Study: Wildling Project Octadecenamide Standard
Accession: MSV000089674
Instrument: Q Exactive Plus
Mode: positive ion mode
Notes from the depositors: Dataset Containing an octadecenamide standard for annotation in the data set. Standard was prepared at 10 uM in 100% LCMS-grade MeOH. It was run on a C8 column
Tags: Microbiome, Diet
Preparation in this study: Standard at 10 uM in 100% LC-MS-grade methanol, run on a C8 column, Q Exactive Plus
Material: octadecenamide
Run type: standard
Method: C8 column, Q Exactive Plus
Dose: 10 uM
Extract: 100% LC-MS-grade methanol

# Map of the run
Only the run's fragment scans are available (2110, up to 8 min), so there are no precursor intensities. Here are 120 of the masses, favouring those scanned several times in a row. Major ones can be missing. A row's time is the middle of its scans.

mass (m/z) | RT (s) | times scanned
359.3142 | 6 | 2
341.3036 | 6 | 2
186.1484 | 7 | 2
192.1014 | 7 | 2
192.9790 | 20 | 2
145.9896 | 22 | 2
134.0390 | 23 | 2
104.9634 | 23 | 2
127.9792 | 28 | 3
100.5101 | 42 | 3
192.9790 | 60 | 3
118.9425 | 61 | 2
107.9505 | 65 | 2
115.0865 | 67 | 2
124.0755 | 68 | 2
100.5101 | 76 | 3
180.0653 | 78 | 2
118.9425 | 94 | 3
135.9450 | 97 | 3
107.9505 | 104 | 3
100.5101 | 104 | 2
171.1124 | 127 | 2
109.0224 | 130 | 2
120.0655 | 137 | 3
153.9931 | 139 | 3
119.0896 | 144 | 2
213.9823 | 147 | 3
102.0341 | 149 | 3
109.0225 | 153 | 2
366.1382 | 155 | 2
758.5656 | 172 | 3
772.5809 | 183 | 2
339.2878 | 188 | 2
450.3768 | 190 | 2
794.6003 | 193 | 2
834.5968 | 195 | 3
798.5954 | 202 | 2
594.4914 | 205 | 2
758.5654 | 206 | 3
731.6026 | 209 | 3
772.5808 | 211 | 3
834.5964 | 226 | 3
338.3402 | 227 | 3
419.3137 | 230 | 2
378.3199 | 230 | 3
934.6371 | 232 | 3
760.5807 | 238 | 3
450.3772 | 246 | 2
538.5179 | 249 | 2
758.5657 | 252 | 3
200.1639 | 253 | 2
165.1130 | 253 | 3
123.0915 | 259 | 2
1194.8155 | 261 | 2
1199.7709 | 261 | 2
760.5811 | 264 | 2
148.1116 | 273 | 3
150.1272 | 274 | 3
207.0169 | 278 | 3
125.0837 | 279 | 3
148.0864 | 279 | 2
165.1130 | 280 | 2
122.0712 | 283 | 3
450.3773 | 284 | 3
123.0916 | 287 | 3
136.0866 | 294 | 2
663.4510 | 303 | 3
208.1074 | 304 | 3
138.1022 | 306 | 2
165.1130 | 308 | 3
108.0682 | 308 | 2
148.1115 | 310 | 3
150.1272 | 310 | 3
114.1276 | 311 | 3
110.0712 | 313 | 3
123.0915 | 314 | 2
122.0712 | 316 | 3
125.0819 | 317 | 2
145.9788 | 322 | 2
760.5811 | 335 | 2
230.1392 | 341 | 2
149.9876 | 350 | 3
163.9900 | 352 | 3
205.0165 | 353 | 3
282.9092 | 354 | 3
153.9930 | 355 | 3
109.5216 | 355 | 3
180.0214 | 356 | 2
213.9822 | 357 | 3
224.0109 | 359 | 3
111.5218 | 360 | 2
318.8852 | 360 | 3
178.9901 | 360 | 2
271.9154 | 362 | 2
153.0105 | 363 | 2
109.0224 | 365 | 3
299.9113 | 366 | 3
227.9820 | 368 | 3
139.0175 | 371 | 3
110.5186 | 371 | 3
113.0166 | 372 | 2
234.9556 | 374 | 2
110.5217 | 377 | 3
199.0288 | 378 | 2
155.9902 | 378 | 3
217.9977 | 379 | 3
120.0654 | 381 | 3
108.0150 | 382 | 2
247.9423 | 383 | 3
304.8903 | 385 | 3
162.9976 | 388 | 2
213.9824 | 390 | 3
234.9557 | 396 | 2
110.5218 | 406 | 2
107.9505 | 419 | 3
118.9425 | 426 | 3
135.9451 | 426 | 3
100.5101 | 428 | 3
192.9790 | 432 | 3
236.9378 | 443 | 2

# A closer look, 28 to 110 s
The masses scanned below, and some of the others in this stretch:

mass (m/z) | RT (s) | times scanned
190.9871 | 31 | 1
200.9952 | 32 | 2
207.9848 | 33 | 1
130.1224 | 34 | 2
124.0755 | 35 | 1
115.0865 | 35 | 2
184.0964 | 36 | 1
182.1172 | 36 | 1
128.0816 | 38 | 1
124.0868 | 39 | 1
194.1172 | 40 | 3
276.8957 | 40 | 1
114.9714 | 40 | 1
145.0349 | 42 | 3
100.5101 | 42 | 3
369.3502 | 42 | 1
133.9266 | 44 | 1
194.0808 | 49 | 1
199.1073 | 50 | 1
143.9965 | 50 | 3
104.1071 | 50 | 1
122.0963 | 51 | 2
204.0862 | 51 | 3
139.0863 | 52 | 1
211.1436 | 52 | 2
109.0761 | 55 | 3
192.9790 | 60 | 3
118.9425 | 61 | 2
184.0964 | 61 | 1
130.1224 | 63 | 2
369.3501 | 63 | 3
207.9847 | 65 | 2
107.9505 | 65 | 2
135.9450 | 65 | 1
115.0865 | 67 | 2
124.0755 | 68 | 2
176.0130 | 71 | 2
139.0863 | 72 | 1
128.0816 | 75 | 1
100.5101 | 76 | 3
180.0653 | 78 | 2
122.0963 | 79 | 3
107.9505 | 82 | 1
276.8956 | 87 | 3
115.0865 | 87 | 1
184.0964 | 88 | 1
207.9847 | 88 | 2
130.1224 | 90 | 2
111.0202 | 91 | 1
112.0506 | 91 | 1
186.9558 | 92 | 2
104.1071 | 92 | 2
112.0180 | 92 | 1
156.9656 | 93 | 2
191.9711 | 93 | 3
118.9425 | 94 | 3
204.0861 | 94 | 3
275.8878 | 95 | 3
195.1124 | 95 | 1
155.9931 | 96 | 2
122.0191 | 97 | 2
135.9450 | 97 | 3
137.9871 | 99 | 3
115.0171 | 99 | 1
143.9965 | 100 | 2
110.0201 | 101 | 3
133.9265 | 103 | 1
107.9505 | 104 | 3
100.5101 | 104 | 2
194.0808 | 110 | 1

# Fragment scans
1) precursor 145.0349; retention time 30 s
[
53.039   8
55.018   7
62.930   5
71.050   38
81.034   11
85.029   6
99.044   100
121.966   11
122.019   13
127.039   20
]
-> Formula: undetermined. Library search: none.

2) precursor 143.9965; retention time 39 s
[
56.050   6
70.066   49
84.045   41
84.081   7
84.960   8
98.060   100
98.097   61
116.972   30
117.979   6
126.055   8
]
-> Formula: undetermined. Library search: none.

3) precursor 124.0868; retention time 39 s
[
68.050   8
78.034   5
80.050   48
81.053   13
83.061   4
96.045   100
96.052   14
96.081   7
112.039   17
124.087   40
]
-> C6H10N3+; most likely C6H9N3 as [M+H]+. No structure assigned.

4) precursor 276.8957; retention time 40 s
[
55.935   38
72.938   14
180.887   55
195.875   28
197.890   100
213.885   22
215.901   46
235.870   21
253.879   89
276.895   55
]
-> Likely inorganic or metal-containing ion.

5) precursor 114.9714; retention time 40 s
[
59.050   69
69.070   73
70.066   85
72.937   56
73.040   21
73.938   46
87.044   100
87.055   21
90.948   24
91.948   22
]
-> Formula: undetermined. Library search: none.

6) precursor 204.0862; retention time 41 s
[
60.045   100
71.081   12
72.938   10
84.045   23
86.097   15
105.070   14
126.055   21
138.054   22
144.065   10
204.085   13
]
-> Ion formula C8H14NO5+; adduct and structure open.

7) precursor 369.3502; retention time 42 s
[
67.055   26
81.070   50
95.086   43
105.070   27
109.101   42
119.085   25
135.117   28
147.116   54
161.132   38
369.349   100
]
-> Ion formula C27H45+; adduct and structure open. Likely class: Steroids and steroid derivatives.

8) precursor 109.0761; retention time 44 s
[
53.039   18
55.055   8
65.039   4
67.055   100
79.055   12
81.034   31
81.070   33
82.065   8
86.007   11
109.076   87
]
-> C6H9N2+; most likely C6H8N2 as [M+H]+. No structure assigned.

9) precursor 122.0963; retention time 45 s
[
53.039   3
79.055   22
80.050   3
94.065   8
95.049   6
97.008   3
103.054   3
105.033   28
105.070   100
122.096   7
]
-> Ion formula C8H12N+; adduct and structure open. Likely class: Benzene and substituted derivatives.

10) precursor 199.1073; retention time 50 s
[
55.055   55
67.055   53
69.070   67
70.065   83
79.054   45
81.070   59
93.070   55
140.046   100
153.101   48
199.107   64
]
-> Best ion formula, uncertain: C9H15N2O3+.
Possible structures for C9H14N2O3 [M+H]+ (probability): Metharbital, CCC1(CC)C(=O)NC(=O)N(C)C1=O: 0.10; something else: 0.90

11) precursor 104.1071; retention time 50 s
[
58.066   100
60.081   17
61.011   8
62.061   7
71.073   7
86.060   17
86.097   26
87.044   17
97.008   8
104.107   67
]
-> Ion formula C5H14NO+; adduct and structure open. Likely class: Organonitrogen compounds.

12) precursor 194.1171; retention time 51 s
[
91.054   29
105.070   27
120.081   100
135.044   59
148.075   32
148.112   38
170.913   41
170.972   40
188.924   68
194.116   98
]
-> Ion formula C11H16NO2+; adduct and structure open.

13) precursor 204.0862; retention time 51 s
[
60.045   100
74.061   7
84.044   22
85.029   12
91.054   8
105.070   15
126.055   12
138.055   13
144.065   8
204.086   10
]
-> Ion formula C8H14NO5+; adduct and structure open.

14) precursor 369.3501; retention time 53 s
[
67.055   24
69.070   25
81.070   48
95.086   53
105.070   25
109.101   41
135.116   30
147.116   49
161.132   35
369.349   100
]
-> Ion formula C27H45+; adduct and structure open. Likely class: Steroids and steroid derivatives.

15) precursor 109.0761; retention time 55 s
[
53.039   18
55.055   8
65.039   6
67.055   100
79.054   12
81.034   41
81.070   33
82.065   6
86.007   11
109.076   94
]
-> C6H9N2+; most likely C6H8N2 as [M+H]+. No structure assigned.

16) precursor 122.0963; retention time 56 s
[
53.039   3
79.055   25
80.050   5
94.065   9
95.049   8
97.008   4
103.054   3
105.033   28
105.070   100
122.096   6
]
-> Ion formula C8H12N+; adduct and structure open. Likely class: Benzene and substituted derivatives.

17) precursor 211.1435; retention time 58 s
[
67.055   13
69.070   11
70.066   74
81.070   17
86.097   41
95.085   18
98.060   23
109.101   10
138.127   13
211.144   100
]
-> Ion formula C11H19N2O2+; adduct and structure open. Likely class: Carboxylic acids and derivatives.

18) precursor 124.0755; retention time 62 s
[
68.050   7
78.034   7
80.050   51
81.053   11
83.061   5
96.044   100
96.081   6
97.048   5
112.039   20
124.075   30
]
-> Ion formula C7H10NO+; adduct and structure open.

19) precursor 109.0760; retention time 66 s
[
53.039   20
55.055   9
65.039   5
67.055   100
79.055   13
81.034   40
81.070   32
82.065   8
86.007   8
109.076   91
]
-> C6H9N2+; most likely C6H8N2 as [M+H]+. No structure assigned.

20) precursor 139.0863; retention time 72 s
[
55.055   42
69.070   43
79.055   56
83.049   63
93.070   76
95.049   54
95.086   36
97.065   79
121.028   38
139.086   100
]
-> Ion formula C7H11N2O+; adduct and structure open.

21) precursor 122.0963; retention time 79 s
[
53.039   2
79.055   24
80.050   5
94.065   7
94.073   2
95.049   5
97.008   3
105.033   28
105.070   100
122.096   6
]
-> Ion formula C8H12N+; adduct and structure open. Likely class: Benzene and substituted derivatives.

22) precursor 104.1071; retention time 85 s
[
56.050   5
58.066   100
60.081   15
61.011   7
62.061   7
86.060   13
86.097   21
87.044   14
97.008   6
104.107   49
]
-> Ion formula C5H14NO+; adduct and structure open. Likely class: Organonitrogen compounds.

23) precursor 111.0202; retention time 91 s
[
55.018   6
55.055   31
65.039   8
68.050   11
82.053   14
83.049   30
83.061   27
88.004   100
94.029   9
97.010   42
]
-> Fragments with one fitting formula: 55.018 C3H3O+. Formula: undetermined. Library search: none.

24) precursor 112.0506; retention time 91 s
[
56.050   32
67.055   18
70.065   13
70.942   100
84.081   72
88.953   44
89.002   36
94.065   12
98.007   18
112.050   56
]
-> Best ion formula, uncertain: C4H6N3O+. This spectrum alone may not be enough to confirm it. Much of the strong signal is not assigned to this ion.

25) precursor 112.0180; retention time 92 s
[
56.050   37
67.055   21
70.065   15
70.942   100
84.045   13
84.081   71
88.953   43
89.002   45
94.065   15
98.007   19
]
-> Formula: undetermined. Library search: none.

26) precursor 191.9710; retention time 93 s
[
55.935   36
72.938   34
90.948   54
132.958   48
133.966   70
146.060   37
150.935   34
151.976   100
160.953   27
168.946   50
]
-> Likely inorganic or metal-containing ion.

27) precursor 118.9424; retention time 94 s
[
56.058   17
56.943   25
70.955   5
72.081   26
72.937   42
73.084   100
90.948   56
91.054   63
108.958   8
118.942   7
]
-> Likely inorganic or metal-containing ion.

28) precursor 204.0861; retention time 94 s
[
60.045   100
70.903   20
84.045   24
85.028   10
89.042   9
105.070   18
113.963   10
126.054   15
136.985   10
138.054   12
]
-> Best ion formula, uncertain: C8H14NO5+. A better scan would help confirm this.

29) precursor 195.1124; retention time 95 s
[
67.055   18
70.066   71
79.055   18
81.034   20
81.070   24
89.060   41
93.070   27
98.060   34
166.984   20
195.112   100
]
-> Best ion formula, uncertain: C10H15N2O2+. This spectrum alone may not be enough to confirm it.
Possible structures for C10H14N2O2 [M+H]+ (probability): O=C1C2CCCN2C(=O)C2CCCN12: 0.34; C=CCC1NC(=O)C2CCCN2C1=O: 0.06; 3,6-bis(prop-2-enyl)piperazine-2,5-dione, C=CCC1NC(=O)C(CC=C)NC1=O: 0.03; something else: 0.57

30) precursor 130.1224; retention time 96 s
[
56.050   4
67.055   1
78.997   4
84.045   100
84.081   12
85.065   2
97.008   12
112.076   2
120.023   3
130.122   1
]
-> Precursor loses C2H6O to 84.081. Best ion formula, uncertain: C7H16NO+. This spectrum alone may not be enough to confirm it. Much of the strong signal is not assigned to this ion.

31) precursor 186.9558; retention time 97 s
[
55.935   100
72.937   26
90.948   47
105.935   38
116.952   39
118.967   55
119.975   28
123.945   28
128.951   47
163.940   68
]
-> Likely inorganic or metal-containing ion.

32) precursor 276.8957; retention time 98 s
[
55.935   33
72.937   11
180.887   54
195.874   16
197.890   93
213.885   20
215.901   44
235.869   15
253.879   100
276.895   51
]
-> Likely inorganic or metal-containing ion.

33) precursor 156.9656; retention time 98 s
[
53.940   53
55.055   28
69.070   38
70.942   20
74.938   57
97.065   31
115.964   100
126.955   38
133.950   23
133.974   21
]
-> Likely inorganic or metal-containing ion.

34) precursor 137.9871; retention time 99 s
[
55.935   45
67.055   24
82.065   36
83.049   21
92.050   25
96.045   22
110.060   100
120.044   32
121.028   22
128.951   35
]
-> Formula: undetermined. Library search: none.

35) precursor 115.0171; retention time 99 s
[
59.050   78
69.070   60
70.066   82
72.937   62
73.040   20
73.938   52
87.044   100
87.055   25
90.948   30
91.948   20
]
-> Formula: undetermined. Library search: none.

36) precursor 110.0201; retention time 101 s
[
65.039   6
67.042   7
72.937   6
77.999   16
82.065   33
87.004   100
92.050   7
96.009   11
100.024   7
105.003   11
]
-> Likely inorganic or metal-containing ion. A better scan would help confirm this.

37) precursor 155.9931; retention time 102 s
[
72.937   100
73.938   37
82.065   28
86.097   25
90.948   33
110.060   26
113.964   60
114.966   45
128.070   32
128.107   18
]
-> Likely inorganic or metal-containing ion.

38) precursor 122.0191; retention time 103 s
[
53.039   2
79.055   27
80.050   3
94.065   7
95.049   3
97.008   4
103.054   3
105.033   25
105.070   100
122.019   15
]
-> Formula: undetermined. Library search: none.

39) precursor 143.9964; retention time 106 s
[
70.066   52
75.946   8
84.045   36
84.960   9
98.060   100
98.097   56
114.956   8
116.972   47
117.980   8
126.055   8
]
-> Formula: undetermined. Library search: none.

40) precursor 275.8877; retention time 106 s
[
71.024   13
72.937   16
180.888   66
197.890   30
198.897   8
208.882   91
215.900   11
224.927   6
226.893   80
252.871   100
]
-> Likely inorganic or metal-containing ion.

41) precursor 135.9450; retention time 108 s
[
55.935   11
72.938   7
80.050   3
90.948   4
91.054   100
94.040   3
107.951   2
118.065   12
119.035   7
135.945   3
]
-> Formula: undetermined. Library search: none.

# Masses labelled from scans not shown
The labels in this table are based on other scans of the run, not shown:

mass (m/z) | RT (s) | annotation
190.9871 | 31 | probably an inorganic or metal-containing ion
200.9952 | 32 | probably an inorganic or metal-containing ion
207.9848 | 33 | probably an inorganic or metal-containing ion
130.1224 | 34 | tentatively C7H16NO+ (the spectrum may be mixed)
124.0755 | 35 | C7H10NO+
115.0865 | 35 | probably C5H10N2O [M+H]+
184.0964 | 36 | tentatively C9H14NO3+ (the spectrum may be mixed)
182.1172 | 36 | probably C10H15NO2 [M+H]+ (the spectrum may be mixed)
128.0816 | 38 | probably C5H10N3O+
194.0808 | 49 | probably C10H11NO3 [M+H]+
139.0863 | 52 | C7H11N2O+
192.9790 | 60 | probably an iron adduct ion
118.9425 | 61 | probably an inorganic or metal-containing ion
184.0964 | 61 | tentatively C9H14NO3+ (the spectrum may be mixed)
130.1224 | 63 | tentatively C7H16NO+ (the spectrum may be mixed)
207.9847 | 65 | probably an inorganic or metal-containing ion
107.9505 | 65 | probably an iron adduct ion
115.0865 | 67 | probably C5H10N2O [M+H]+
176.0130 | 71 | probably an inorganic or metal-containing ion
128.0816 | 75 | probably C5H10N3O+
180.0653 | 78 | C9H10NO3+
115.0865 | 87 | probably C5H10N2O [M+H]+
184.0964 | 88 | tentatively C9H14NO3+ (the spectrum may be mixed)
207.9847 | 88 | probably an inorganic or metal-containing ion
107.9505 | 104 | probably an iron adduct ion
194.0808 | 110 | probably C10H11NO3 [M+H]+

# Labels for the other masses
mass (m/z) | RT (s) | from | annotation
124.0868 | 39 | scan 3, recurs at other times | probably C6H9N3 [M+H]+ (perhaps background, or a peak's tail)
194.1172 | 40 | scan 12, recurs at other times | C11H16NO2+ (perhaps background, or a peak's tail)
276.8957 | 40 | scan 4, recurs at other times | probably an inorganic or metal-containing ion (perhaps background, or a peak's tail)
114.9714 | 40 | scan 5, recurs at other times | unlabelled (perhaps background, or a peak's tail)
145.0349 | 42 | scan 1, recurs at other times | unlabelled (perhaps background, or a peak's tail)
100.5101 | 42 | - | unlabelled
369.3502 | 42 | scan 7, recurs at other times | C27H45+ (perhaps background, or a peak's tail)
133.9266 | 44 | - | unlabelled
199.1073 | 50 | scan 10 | tentatively C9H15N2O3+
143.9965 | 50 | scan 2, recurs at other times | unlabelled (perhaps background, or a peak's tail)
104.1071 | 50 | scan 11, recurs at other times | C5H14NO+ (perhaps background, or a peak's tail)
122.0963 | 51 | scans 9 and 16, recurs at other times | C8H12N+ (perhaps background, or a peak's tail)
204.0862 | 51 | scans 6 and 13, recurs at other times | C8H14NO5+ (perhaps background, or a peak's tail)
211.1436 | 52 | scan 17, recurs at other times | C11H19N2O2+ (perhaps background, or a peak's tail)
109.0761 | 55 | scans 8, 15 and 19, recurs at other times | probably C6H8N2 [M+H]+ (perhaps background, or a peak's tail)
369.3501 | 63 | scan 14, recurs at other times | C27H45+ (perhaps background, or a peak's tail)
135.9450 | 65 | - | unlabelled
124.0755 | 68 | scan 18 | C7H10NO+
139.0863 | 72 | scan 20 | C7H11N2O+
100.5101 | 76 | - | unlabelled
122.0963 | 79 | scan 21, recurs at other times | C8H12N+ (perhaps background, or a peak's tail)
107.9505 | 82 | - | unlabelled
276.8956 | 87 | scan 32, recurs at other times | probably an inorganic or metal-containing ion (perhaps background, or a peak's tail)
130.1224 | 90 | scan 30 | tentatively C7H16NO+ (the spectrum may be mixed)
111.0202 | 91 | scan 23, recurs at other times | unlabelled (perhaps background, or a peak's tail)
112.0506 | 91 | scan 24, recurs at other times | tentatively C4H6N3O+ (the spectrum may be mixed) (perhaps background, or a peak's tail)
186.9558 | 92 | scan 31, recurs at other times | probably an inorganic or metal-containing ion (perhaps background, or a peak's tail)
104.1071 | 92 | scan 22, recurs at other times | C5H14NO+ (perhaps background, or a peak's tail)
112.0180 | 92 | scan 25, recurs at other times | unlabelled (perhaps background, or a peak's tail)
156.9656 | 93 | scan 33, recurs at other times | probably an inorganic or metal-containing ion (perhaps background, or a peak's tail)
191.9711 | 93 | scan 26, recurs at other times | probably an inorganic or metal-containing ion (perhaps background, or a peak's tail)
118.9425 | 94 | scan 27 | probably an inorganic or metal-containing ion
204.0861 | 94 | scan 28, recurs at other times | tentatively C8H14NO5+ (perhaps background, or a peak's tail)
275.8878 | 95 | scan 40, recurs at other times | probably an inorganic or metal-containing ion (perhaps background, or a peak's tail)
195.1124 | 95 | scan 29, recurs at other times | tentatively C10H15N2O2+ (perhaps background, or a peak's tail)
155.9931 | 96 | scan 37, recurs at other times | probably an inorganic or metal-containing ion (perhaps background, or a peak's tail)
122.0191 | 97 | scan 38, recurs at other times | unlabelled (perhaps background, or a peak's tail)
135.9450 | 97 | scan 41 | unlabelled
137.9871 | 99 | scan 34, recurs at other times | unlabelled (perhaps background, or a peak's tail)
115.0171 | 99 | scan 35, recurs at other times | unlabelled (perhaps background, or a peak's tail)
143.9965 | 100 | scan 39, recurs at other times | unlabelled (perhaps background, or a peak's tail)
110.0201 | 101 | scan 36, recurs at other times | probably an inorganic or metal-containing ion (perhaps background, or a peak's tail)
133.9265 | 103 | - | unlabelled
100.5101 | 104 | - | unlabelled